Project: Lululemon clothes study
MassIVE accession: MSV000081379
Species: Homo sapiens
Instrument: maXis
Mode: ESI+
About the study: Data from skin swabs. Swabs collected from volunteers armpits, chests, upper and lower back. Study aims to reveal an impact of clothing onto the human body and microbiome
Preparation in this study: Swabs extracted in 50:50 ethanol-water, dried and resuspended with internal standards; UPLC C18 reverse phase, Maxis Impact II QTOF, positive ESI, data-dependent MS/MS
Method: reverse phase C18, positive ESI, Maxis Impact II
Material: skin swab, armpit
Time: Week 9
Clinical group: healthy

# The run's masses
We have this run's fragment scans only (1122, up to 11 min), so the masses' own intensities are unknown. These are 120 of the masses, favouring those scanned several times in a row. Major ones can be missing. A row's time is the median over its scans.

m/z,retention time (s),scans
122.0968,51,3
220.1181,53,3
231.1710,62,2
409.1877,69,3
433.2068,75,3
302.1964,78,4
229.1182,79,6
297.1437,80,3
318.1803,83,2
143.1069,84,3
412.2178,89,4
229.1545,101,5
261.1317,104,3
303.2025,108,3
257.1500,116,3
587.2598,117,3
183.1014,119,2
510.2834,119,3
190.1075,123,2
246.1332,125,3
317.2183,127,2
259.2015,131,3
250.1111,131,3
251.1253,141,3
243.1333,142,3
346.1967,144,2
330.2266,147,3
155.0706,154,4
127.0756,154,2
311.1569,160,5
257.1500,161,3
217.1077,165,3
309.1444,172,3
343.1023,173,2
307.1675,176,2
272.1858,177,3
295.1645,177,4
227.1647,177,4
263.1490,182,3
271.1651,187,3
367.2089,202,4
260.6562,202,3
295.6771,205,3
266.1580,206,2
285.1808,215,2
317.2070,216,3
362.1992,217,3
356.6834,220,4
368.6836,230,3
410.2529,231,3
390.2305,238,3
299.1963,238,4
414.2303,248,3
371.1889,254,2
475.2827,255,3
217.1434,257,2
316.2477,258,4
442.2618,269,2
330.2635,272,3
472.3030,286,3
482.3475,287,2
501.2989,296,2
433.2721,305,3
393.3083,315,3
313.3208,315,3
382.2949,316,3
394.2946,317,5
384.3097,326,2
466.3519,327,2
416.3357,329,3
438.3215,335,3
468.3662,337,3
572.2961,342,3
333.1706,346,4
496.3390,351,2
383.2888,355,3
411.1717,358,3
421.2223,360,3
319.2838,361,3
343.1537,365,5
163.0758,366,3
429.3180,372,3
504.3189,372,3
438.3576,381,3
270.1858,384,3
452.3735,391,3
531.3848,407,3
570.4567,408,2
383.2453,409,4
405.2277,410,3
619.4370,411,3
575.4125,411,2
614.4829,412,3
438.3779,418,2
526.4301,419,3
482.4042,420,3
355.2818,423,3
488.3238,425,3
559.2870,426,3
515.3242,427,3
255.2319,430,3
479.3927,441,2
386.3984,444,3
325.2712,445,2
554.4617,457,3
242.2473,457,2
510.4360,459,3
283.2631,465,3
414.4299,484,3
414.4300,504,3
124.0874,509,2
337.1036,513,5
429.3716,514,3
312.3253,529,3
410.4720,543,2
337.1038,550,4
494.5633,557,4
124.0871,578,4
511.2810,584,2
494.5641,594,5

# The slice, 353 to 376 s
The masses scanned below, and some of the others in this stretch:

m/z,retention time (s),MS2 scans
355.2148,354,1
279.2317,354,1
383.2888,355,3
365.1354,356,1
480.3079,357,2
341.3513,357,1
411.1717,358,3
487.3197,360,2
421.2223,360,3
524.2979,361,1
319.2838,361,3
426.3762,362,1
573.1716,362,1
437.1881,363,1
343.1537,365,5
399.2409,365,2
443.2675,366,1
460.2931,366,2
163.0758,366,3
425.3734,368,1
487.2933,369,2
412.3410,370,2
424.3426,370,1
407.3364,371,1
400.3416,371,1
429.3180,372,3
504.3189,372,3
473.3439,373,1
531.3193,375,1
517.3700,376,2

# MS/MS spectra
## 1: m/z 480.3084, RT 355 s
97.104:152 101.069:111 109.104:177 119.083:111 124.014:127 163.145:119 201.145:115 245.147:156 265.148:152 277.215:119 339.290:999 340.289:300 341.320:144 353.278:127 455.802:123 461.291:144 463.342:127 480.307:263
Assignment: lysophosphatidylethanolamine; LPE 18:1; C23H46NO7P; [M+H]+.
Peaks: 339.290 C21H39O3+; 353.278 C18H42O4P+; 480.307 C23H47NO7P+ (precursor)

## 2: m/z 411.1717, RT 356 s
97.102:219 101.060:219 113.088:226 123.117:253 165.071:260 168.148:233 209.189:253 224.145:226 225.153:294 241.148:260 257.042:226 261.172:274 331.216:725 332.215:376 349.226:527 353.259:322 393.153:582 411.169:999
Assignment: Precursor loses SO3 to 331.216. Small ions: 97.102 C7H13+.

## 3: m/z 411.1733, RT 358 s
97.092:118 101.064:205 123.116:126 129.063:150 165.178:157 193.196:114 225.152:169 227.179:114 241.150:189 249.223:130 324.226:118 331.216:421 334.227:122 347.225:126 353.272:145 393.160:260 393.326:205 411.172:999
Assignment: Precursor loses H2O to 393.160, SO3 to 331.216.

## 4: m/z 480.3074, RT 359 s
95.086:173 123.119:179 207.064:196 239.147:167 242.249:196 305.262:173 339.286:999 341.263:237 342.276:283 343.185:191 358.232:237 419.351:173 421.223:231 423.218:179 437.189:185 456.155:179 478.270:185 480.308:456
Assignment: [M+H]+ of LPE 18:1, C23H46NO7P (rule-based lipid annotation).
Peaks: 95.086 C7H11+; 207.064 C11H11O4+; 242.249 C15H32NO+; 339.286 C21H39O3+; 343.185 C14H32O7P+; 358.232 C15H37NO6P+; 480.308 C23H47NO7P+ (precursor)

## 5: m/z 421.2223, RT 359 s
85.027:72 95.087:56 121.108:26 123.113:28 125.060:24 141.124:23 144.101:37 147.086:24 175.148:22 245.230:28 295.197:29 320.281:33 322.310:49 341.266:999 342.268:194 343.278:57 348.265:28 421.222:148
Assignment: Ion C18H38NaO7S+, likely [M+Na]+ of C18H38O7S; structure open. Estimated probability 0.72.
Peaks: 95.087 C7H11+; 341.266 C18H38NaO4+; 421.222 C18H38NaO7S+ (precursor)
Candidates for C18H38O7S [M+Na]+, with the chance of each: 2-[2-(2-dodecoxyethoxy)ethoxy]ethyl hydrogen sulfate, CCCCCCCCCCCCOCCOCCOCCOS(=O)(=O)O 52%; something else 48%

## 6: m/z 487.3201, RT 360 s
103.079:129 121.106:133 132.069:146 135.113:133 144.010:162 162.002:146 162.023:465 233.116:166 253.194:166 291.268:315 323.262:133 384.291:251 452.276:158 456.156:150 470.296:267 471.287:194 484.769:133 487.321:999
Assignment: Candidate ion formulas, none certain: C28H43N2O5+, score 0.20. Precursor loses NH3 to 470.296.

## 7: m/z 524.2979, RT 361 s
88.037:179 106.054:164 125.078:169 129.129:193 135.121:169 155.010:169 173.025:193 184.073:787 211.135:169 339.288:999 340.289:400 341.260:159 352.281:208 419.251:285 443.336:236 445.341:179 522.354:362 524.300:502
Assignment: Probably LPS 18:1, C24H46NO9P, as [M+H]+. Estimated probability 0.75.
Peaks: 129.129 C8H17O+; 155.010 C3H8O5P+; 184.073 C5H15NO4P+; 339.288 C21H39O3+; 352.281 C21H38NO3+; 524.300 C24H47NO9P+ (precursor)

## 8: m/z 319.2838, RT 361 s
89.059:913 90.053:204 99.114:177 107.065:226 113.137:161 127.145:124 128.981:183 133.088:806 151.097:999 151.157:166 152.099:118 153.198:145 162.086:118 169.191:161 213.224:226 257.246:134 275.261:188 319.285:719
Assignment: Ion formula C18H39O4+; adduct and structure open. A better scan would help confirm this.

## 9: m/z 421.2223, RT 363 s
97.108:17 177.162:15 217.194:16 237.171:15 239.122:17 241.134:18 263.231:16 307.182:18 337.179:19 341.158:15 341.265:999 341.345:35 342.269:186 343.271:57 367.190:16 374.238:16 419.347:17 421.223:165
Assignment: [M+Na]+ of C18H38O7S; a weak lead is 2-[2-(2-dodecoxyethoxy)ethoxy]ethyl hydrogen sulfate, CCCCCCCCCCCCOCCOCCOCCOS(=O)(=O)O or something close to it. Estimated probability 0.53. Class: Organic sulfuric acids and derivatives.
Peaks: 341.265 C18H38NaO4+; 421.223 C18H38NaO7S+ (precursor)

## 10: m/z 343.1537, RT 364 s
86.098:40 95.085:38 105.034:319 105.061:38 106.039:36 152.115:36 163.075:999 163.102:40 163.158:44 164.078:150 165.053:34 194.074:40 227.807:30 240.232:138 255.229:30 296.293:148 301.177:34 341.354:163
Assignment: [M+H]+ of C20H22O5; a weak lead is Di(propylene glycol) dibenzoate, CC(COCC(C)OC(=O)c1ccccc1)OC(=O)c1ccccc1 or something close to it. A better scan would help confirm this. Estimated probability 0.68.
Peaks: 105.034 C7H5O+; 163.075 C10H11O2+
Candidates for C20H22O5 [M+H]+, with the chance of each: Di(propylene glycol) dibenzoate, CC(COCC(C)OC(=O)c1ccccc1)OC(=O)c1ccccc1 29%; 2-(2-benzoyloxypropoxy)propyl benzoate, CC(COC(=O)c1ccccc1)OCC(C)OC(=O)c1ccccc1 17%; 3-(3-benzoyloxypropoxy)propyl benzoate, O=C(OCCCOCCCOC(=O)c1ccccc1)c1ccccc1 7%; 3-(2-benzoyloxypropoxy)propyl benzoate, CC(COCCCOC(=O)c1ccccc1)OC(=O)c1ccccc1 5%; something else 42%

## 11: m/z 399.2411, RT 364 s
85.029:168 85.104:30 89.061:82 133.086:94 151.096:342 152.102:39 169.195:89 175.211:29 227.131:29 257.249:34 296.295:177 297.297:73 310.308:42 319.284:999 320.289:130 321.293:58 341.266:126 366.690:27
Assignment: Comes out with scan 9, and together they fit one molecule, C18H38O7S, as [M+Na]+ there and [M+H]+ here. So this ion is probably C18H39O7S+.
Peaks: 85.029 C4H5O2+; 89.061 C4H9O2+; 133.086 C6H13O3+; 151.096 C6H15O4+; 169.195 C12H25+; 319.284 C18H39O4+
Candidates for C18H38O7S [M+H]+, with the chance of each: 2-[2-(2-dodecoxyethoxy)ethoxy]ethyl hydrogen sulfate, CCCCCCCCCCCCOCCOCCOCCOS(=O)(=O)O 50%; something else 50%

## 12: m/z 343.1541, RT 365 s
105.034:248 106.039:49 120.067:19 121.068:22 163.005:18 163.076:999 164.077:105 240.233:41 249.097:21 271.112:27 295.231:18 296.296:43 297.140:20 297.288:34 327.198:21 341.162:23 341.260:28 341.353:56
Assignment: [M+H]+ of C20H22O5; a weak lead is Di(propylene glycol) dibenzoate, CC(COCC(C)OC(=O)c1ccccc1)OC(=O)c1ccccc1 or something close to it. A better scan would help confirm this. Estimated probability 0.69.
Peaks: 105.034 C7H5O+; 163.076 C10H11O2+
Candidates for C20H22O5 [M+H]+, with the chance of each: Di(propylene glycol) dibenzoate, CC(COCC(C)OC(=O)c1ccccc1)OC(=O)c1ccccc1 29%; 2-(2-benzoyloxypropoxy)propyl benzoate, CC(COC(=O)c1ccccc1)OCC(C)OC(=O)c1ccccc1 17%; 3-(3-benzoyloxypropoxy)propyl benzoate, O=C(OCCCOCCCOC(=O)c1ccccc1)c1ccccc1 7%; 3-(2-benzoyloxypropoxy)propyl benzoate, CC(COCCCOC(=O)c1ccccc1)OC(=O)c1ccccc1 5%; something else 42%

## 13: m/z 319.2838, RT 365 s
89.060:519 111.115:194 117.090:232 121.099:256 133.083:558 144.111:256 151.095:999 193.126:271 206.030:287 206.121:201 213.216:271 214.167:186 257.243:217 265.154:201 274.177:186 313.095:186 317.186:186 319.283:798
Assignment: Ion C18H39O4+, likely [M+H]+ of C18H38O4; structure open. Some main peaks are unassigned, so the spectrum may be mixed.

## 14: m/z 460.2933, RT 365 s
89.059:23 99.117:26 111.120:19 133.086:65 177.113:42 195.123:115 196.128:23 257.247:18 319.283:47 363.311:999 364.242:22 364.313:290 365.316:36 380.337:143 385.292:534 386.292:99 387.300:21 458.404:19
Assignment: [M+NH4]+ of C20H42O8S; a weak lead is CCCCCCCCCCCCOCCOCCOCCOCCOS(=O)(=O)O or something close to it. Estimated probability 0.61.
Peaks: 133.086 C6H13O3+; 177.113 C8H17O4+; 195.123 C8H19O5+; 319.283 C18H39O4+; 363.311 C20H43O5+

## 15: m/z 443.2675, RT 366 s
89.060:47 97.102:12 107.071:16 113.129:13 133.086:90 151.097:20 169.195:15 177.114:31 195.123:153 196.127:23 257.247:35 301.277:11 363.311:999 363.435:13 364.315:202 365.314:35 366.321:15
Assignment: Appears at about the same time as scan 14, and the two masses fit one molecule, C20H42O8S, as [M+NH4]+ there and [M+H]+ here. [M+H]+ of C20H42O8S; probably CCCCCCCCCCCCOCCOCCOCCOCCOS(=O)(=O)O or a near isomer. Estimated probability 0.75.
Peaks: 89.060 C4H9O2+; 133.086 C6H13O3+; 195.123 C8H19O5+; 363.311 C20H43O5+

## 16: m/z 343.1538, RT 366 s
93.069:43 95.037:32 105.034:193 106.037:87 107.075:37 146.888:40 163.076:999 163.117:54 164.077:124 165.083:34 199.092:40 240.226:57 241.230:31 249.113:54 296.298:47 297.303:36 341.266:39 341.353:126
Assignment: [M+H]+ of C20H22O5; best candidate, uncertain: Di(propylene glycol) dibenzoate, CC(COCC(C)OC(=O)c1ccccc1)OC(=O)c1ccccc1. A better scan would help confirm this. Estimated probability 0.50.
Peaks: 93.069 C7H9+; 105.034 C7H5O+; 163.076 C10H11O2+; 249.113 C14H17O4+
Candidates for C20H22O5 [M+H]+, with the chance of each: Di(propylene glycol) dibenzoate, CC(COCC(C)OC(=O)c1ccccc1)OC(=O)c1ccccc1 50%; 2-(2-benzoyloxypropoxy)propyl benzoate, CC(COC(=O)c1ccccc1)OCC(C)OC(=O)c1ccccc1 6%; 3-(3-benzoyloxypropoxy)propyl benzoate, O=C(OCCCOCCCOC(=O)c1ccccc1)c1ccccc1 6%; 3-(2-benzoyloxypropoxy)propyl benzoate, CC(COCCCOC(=O)c1ccccc1)OC(=O)c1ccccc1 3%; something else 35%

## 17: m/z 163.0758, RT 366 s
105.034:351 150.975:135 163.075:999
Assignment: Ion formula C10H11O2+; adduct and structure open. A better scan would help confirm this. Estimated probability 0.98.
Peaks: 105.034 C7H5O+; 163.075 C10H11O2+ (precursor)
Candidates for C10H10O2 [M+H]+, with the chance of each: Benzoylacetone, CC(=O)CC(=O)c1ccccc1 26%; Allyl benzoate, C=CCOC(=O)c1ccccc1 13%; cyclopropyl benzoate, O=C(OC1CC1)c1ccccc1 3%; something else 58%

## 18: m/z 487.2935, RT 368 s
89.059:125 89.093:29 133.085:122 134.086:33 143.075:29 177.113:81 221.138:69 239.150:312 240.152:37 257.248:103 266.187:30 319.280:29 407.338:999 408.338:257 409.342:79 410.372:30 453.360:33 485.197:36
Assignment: [M+H]+ of C22H46O9S; probably C12-alkyl-5-ethoxy-sulfate, CCCCCCCCCCCCOCCOCCOCCOCCOCCOS(=O)(=O)O or a near isomer. Estimated probability 0.73.
Peaks: 89.059 C4H9O2+; 133.085 C6H13O3+; 177.113 C8H17O4+; 239.150 C10H23O6+; 257.248 C16H33O2+; 407.338 C22H47O6+

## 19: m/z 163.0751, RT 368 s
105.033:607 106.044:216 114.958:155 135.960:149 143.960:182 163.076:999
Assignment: Ion C10H11O2+, likely [M+H]+ of C10H10O2; structure open.

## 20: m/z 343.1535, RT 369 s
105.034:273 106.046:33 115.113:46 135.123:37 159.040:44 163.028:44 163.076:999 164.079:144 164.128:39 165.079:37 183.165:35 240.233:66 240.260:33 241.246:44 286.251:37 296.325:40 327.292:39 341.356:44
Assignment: [M+H]+ of C20H22O5; a weak lead is Di(propylene glycol) dibenzoate, CC(COCC(C)OC(=O)c1ccccc1)OC(=O)c1ccccc1 or something close to it. A better scan would help confirm this. Estimated probability 0.70.
Peaks: 105.034 C7H5O+; 115.113 C7H15O+; 163.076 C10H11O2+
Candidates for C20H22O5 [M+H]+, with the chance of each: Di(propylene glycol) dibenzoate, CC(COCC(C)OC(=O)c1ccccc1)OC(=O)c1ccccc1 44%; 3-(3-benzoyloxypropoxy)propyl benzoate, O=C(OCCCOCCCOC(=O)c1ccccc1)c1ccccc1 8%; 2-(2-benzoyloxypropoxy)propyl benzoate, CC(COC(=O)c1ccccc1)OCC(C)OC(=O)c1ccccc1 7%; something else 41%

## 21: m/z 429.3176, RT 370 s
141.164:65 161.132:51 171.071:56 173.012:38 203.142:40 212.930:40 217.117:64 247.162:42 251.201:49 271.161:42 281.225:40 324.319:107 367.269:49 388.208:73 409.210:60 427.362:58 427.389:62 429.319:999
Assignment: Ion formula probably C22H46NaO6+. Another ion of the same compound would help confirm this.

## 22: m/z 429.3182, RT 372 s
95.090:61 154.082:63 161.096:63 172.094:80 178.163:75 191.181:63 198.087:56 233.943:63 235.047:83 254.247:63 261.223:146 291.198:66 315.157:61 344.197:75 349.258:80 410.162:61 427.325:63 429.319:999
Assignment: Ion formula probably C22H46NaO6+. Another ion of the same compound would help confirm this.

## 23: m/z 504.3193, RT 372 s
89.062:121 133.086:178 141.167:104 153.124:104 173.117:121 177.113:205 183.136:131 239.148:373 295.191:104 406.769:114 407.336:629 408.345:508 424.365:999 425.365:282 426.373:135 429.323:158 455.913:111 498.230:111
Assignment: Comes out with scan 18, and the two masses fit one molecule, C22H46O9S, as [M+H]+ there and [M+NH4]+ here. So this ion is probably C22H50NO9S+.

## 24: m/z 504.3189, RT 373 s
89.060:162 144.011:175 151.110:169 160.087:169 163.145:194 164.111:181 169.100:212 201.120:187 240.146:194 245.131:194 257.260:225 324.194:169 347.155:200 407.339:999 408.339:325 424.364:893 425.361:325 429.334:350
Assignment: Elutes with scan 18, and the two masses fit one molecule, C22H46O9S, as [M+H]+ there and [M+NH4]+ here. So this ion is probably C22H50NO9S+.

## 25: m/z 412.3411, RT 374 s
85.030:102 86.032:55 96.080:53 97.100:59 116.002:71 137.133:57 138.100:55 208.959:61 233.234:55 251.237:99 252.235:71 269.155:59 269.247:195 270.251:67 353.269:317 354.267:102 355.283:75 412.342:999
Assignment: Ion formula probably C24H46NO4+. Estimated probability 0.86.
Peaks: 85.030 C4H5O2+; 96.080 C6H10N+; 97.100 C7H13+; 137.133 C10H17+; 251.237 C17H31O+; 269.247 C17H33O2+; 353.269 C21H37O4+; 354.267 C20H36NO4+; 355.283 C21H39O4+; 412.342 C24H46NO4+ (precursor)

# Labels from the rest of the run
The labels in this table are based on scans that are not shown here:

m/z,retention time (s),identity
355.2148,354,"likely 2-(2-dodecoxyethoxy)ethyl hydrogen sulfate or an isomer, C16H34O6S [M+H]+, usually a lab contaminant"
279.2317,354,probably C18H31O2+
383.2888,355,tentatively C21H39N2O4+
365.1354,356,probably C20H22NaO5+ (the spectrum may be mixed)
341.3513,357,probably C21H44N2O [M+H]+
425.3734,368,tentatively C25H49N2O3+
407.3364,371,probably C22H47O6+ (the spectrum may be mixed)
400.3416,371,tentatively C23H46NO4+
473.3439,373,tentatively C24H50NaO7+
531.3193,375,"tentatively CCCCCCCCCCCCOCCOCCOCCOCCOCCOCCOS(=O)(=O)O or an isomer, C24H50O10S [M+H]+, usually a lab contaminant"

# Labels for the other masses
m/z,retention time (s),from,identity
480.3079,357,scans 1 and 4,"LPE 18:1, C23H46NO7P [M+H]+"
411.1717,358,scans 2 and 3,not assigned
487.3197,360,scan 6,not assigned
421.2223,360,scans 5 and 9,"tentatively 2-[2-(2-dodecoxyethoxy)ethoxy]ethyl hydrogen sulfate or an isomer, C18H38O7S [M+Na]+, usually a lab contaminant"
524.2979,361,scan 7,"likely LPS 18:1, C24H46NO9P [M+H]+"
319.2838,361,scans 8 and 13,probably C18H38O4 [M+H]+ (the spectrum may be mixed)
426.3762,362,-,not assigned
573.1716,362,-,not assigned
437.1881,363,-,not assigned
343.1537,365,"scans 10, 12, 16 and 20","tentatively Di(propylene glycol) dibenzoate or an isomer, C20H22O5 [M+H]+, usually a lab contaminant"
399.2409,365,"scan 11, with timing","probably [M+H]+ of the molecule that gives 421.2223 (C18H38O7S), usually a lab contaminant"
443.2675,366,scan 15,"likely CCCCCCCCCCCCOCCOCCOCCOCCOS(=O)(=O)O or an isomer, C20H42O8S [M+H]+, usually a lab contaminant"
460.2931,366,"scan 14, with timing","probably [M+NH4]+ of the molecule that gives 443.2675 (likely CCCCCCCCCCCCOCCOCCOCCOCCOS(=O)(=O)O or an isomer), usually a lab contaminant"
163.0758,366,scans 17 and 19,probably C10H10O2 [M+H]+
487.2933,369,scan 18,"likely C12-alkyl-5-ethoxy-sulfate or an isomer, C22H46O9S [M+H]+, usually a lab contaminant"
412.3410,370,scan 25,tentatively C24H46NO4+
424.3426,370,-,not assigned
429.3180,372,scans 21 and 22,tentatively C22H46NaO6+
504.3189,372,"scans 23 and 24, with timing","probably [M+NH4]+ of the molecule that gives 487.2933 (likely C12-alkyl-5-ethoxy-sulfate or an isomer), usually a lab contaminant"
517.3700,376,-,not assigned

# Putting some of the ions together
- At 360 s, 2 masses probably come from one molecule, tentatively 2-[2-(2-dodecoxyethoxy)ethoxy]ethyl hydrogen sulfate or an isomer (C18H38O7S), usually a lab contaminant: 421.2223 [M+Na]+ and 399.2409 [M+H]+.
- At 366 s, 2 masses probably come from one molecule, likely CCCCCCCCCCCCOCCOCCOCCOCCOS(=O)(=O)O or an isomer (C20H42O8S), usually a lab contaminant: 443.2675 [M+H]+ and 460.2931 [M+NH4]+.
- At 369 s, 2 masses probably come from one molecule, likely C12-alkyl-5-ethoxy-sulfate or an isomer (C22H46O9S), usually a lab contaminant: 487.2933 [M+H]+ and 504.3189 [M+NH4]+.